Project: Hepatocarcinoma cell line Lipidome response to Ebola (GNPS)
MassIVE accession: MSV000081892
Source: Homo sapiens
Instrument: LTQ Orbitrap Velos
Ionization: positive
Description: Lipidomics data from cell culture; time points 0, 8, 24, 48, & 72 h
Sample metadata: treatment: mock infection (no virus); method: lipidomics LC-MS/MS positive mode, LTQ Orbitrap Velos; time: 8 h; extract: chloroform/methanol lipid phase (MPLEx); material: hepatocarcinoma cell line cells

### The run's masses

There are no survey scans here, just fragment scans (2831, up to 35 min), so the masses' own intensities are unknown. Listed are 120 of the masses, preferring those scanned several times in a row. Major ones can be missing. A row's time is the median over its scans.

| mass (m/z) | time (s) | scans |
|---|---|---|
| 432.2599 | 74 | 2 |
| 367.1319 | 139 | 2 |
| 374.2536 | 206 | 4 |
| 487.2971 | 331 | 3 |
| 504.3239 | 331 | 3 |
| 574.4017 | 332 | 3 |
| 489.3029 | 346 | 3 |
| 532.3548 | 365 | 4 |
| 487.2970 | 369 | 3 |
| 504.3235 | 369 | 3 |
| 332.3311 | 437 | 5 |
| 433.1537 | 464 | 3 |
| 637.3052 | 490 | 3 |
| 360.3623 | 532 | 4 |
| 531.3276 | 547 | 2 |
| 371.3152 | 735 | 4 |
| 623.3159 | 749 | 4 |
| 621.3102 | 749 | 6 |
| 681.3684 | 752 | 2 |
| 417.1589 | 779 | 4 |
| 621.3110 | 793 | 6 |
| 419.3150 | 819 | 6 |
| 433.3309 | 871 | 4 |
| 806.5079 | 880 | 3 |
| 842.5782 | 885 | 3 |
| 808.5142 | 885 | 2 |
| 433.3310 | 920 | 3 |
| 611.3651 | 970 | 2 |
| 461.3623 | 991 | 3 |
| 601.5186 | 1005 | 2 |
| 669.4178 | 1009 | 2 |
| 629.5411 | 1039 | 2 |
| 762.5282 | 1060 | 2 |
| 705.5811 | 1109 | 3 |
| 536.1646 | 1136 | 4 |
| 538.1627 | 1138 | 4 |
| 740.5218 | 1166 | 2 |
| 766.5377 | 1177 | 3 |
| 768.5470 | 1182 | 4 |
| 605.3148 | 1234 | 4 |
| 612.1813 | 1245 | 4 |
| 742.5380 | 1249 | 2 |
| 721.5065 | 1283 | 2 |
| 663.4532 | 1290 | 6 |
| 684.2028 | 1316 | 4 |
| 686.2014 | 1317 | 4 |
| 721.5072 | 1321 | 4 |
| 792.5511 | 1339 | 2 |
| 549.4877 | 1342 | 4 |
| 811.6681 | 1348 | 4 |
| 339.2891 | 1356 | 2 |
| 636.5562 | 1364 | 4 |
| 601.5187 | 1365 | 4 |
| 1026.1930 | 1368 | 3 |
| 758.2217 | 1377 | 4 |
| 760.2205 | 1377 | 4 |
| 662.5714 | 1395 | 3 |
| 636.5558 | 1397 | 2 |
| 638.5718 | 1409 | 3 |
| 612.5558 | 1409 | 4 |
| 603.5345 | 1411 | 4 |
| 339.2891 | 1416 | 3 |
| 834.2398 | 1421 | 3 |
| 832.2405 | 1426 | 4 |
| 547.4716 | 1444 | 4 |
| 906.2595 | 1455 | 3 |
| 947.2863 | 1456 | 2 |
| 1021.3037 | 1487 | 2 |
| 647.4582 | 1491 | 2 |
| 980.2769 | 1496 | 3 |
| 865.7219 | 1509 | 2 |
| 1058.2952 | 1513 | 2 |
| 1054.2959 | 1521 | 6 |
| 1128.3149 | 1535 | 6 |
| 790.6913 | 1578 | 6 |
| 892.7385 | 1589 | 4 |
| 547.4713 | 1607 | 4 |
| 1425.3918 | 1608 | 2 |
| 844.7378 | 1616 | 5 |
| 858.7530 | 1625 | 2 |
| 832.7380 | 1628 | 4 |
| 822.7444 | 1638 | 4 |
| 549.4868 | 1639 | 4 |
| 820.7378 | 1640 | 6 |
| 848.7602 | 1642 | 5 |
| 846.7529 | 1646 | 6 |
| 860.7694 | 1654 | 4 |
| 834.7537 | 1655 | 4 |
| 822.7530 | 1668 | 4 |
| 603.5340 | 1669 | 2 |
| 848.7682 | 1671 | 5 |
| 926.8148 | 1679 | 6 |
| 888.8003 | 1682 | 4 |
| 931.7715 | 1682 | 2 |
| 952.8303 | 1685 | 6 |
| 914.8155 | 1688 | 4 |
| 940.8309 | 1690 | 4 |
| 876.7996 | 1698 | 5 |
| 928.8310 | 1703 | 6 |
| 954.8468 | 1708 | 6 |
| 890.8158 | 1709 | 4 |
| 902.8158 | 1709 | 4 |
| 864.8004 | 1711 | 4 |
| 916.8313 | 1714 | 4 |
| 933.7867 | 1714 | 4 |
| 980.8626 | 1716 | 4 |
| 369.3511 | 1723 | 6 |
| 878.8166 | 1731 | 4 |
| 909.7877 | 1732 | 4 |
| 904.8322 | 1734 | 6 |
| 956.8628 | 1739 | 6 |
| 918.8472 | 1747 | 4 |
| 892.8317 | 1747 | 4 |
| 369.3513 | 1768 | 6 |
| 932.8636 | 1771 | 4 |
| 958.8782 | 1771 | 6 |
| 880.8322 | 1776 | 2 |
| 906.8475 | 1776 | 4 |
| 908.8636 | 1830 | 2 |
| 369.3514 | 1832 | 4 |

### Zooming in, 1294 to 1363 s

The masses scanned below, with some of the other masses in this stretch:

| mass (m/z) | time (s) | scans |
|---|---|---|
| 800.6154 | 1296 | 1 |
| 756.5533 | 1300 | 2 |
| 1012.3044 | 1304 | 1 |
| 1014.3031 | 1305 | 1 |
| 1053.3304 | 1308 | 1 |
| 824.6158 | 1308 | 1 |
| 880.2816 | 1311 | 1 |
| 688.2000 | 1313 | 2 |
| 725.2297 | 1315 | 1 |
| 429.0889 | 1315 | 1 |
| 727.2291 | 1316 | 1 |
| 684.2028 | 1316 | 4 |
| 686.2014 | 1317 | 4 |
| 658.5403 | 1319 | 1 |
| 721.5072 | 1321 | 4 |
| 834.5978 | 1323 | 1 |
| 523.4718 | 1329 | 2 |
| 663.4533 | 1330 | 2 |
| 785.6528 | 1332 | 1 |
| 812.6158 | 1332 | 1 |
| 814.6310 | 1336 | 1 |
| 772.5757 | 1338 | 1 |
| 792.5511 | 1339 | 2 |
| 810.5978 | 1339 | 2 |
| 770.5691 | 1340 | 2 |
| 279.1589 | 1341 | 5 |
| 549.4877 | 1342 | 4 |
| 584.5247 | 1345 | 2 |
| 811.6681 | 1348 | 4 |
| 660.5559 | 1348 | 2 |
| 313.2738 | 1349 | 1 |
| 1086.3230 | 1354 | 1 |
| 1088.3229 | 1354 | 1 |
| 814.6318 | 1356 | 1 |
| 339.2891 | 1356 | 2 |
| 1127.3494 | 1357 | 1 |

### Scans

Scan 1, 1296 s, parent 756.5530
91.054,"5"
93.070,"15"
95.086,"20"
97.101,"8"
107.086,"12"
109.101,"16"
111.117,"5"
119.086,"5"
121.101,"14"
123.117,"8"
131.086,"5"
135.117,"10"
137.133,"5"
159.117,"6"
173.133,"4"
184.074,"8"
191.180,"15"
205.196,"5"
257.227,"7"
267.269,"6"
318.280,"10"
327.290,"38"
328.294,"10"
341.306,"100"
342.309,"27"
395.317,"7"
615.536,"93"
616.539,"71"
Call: Ion formula C42H79NO8P+; adduct and structure open. Likely class: Glycerophospholipids.
Peaks:
615.536 C40H71O4+
395.317 C24H43O4+
341.306 C21H41O3+
327.290 C20H39O3+
318.280 C21H36NO+
267.269 C18H35O+
257.227 C19H29+
205.196 C15H25+
191.180 C14H23+
184.074 C5H15NO4P+
173.133 C13H17+
159.117 C12H15+
137.133 C10H17+
135.117 C10H15+
131.086 C10H11+
123.117 C9H15+
121.101 C9H13+
119.086 C9H11+
111.117 C8H15+
109.101 C8H13+
107.086 C8H11+
97.101 C7H13+
95.086 C7H11+
93.070 C7H9+
91.054 C7H7+

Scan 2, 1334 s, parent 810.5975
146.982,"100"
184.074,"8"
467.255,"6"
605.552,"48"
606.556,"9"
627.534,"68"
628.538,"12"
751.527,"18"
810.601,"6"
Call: Ion formula C44H86NNaO8P+; adduct and structure open. Likely class: Glycerophospholipids.
Peaks:
810.601 C44H86NNaO8P+ precursor
751.527 C41H77NaO8P+ loss of C3H9N
605.552 C39H73O4+
467.255 C23H41NaO6P+
146.982 C2H5NaO4P+

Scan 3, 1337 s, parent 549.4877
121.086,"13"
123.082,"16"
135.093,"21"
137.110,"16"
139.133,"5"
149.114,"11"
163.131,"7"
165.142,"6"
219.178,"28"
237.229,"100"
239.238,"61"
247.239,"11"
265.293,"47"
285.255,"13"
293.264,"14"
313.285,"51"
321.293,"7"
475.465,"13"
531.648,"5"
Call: Ion formula C35H65O4+; adduct and structure open. A better scan would help confirm this.

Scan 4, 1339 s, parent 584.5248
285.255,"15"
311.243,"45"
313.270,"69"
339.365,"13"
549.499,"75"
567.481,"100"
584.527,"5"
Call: Ion formula C35H70NO5+; adduct and structure open. Some main peaks are unassigned, so the spectrum may be mixed.

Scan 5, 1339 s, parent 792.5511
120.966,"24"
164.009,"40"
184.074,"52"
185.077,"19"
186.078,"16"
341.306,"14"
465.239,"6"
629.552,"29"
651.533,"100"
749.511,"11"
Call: Best ion formula, uncertain: C43H80NNaO8P+. Likely class: Glycerophospholipids.
Peaks:
749.511 C41H75NaO8P+ loss of C2H5N
629.552 C41H73O4+
465.239 C23H39NaO6P+
341.306 C21H41O3+
164.009 C2H8NNaO4P+

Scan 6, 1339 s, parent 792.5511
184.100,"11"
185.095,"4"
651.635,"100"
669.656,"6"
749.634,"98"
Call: Best ion formula, uncertain: C43H80NNaO8P+. A better scan would help confirm this. Some main peaks are unassigned, so the spectrum may be mixed.

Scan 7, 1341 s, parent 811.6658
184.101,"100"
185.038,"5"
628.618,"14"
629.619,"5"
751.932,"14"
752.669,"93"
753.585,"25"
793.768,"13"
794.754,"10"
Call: Probably SM 42:3;O2, C47H91N2O6P, as [M+H]+. A better scan would help confirm this.
Peaks:
752.669 C46H91NO4P+ loss of CHNO2

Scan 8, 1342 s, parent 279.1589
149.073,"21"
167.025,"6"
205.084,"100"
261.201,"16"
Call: Ion formula C16H23O4+; adduct and structure open. A better scan would help confirm this.

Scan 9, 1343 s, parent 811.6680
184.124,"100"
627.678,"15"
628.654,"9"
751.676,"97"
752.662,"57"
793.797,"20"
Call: Best ion formula, uncertain: C47H92N2O6P+. A better scan would help confirm this.

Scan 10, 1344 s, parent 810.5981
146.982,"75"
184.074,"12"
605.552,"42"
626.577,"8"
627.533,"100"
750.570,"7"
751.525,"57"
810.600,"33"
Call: Best ion formula, uncertain: C44H86NNaO8P+. A better scan would help confirm this.
Peaks:
810.600 C44H86NNaO8P+ precursor
751.525 C41H77NaO8P+ loss of C3H9N
605.552 C39H73O4+
146.982 C2H5NaO4P+

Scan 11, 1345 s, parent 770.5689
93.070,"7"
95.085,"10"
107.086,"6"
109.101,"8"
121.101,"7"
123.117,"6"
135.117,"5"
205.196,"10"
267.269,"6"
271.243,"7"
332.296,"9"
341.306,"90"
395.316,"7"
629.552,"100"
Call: phosphatidylethanolamine; PE 38:3; C43H80NO8P; [M+H]+.
Peaks:
629.552 C41H73O4+
395.316 C24H43O4+
341.306 C21H41O3+
332.296 C22H38NO+
271.243 C20H31+
267.269 C18H35O+
205.196 C15H25+
135.117 C10H15+
123.117 C9H15+
121.101 C9H13+
109.101 C8H13+
107.086 C8H11+
95.085 C7H11+
93.070 C7H9+

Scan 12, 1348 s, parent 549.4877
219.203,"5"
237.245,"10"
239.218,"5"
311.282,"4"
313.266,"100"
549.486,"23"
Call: Ion formula C35H65O4+; adduct and structure open. A better scan would help confirm this. Some main peaks are unassigned, so the spectrum may be mixed.

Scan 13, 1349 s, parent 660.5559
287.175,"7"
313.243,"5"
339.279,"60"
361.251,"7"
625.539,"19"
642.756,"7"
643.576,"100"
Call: Ion formula C41H74NO5+; adduct and structure open. A better scan would help confirm this. Some main peaks are unassigned, so the spectrum may be mixed.

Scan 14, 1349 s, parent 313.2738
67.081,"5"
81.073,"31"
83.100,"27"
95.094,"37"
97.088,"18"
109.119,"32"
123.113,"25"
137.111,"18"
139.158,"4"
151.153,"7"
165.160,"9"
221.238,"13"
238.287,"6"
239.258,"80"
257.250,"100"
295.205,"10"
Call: Best ion formula, uncertain: C19H37O3+. A better scan would help confirm this. Some main peaks are unassigned, so the spectrum may be mixed.

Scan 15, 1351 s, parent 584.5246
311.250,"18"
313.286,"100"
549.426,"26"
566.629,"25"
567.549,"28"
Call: Ion formula C35H70NO5+; adduct and structure open. A better scan would help confirm this.

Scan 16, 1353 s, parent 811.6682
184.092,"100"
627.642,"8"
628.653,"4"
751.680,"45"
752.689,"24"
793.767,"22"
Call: Best ion formula, uncertain: C47H92N2O6P+. A better scan would help confirm this. Some main peaks are unassigned, so the spectrum may be mixed.

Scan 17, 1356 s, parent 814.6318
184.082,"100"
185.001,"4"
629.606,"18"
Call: Ion formula C46H89NO8P+; adduct and structure open.

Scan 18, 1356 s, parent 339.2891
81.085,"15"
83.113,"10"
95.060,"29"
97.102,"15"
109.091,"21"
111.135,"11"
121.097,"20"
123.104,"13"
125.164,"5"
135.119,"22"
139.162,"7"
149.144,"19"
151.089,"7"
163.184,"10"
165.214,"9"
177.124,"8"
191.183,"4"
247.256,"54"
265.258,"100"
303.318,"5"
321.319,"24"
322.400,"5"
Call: Best ion formula, uncertain: C21H39O3+. Some main peaks are unassigned, so the spectrum may be mixed.

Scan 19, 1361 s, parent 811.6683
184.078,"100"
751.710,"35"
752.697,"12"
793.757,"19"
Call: Best ion formula, uncertain: C47H92N2O6P+. A better scan would help confirm this. Some main peaks are unassigned, so the spectrum may be mixed.

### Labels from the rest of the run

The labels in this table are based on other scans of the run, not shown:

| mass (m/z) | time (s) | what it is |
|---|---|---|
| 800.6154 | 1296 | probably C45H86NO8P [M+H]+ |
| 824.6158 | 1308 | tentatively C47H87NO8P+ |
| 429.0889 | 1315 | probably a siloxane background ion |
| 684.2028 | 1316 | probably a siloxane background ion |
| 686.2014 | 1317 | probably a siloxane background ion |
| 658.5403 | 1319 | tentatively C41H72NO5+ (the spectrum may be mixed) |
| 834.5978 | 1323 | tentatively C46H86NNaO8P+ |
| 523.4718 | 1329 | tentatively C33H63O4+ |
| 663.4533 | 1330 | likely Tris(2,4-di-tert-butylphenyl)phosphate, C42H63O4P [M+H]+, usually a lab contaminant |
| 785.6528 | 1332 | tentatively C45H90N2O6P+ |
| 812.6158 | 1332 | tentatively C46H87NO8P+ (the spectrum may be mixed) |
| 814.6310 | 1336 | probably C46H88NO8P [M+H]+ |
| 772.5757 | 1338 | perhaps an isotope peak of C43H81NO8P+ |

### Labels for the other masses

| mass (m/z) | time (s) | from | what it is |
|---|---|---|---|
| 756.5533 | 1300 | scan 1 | C42H79NO8P+ |
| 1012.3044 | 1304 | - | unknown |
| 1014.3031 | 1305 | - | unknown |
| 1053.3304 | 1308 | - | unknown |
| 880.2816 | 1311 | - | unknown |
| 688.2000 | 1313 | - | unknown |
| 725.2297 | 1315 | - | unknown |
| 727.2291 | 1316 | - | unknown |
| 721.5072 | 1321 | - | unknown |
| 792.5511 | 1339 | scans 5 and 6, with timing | probably [M+Na]+ of the molecule that gives 770.5691 (PE 38:3) |
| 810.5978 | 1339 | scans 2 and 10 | C44H86NNaO8P+ |
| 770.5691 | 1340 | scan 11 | PE 38:3, C43H80NO8P [M+H]+ |
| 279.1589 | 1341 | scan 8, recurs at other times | probably C16H23O4+ (perhaps background, or a peak's tail) |
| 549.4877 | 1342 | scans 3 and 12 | probably C35H65O4+ |
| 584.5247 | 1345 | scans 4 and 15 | probably C35H70NO5+ (the spectrum may be mixed) |
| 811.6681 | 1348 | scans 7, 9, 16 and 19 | likely SM 42:3;O2, C47H91N2O6P [M+H]+ |
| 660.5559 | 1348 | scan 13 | probably C41H74NO5+ (the spectrum may be mixed) |
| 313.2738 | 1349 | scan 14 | tentatively C19H37O3+ (the spectrum may be mixed) |
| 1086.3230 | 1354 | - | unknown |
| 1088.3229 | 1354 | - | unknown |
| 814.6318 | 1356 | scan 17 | probably C46H89NO8P+ |
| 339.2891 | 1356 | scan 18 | tentatively C21H39O3+ (the spectrum may be mixed) |
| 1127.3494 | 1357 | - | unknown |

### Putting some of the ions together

- At 1340 s, 2 masses probably come from one molecule, PE 38:3 (C43H80NO8P): 770.5691 [M+H]+ and 792.5511 [M+Na]+.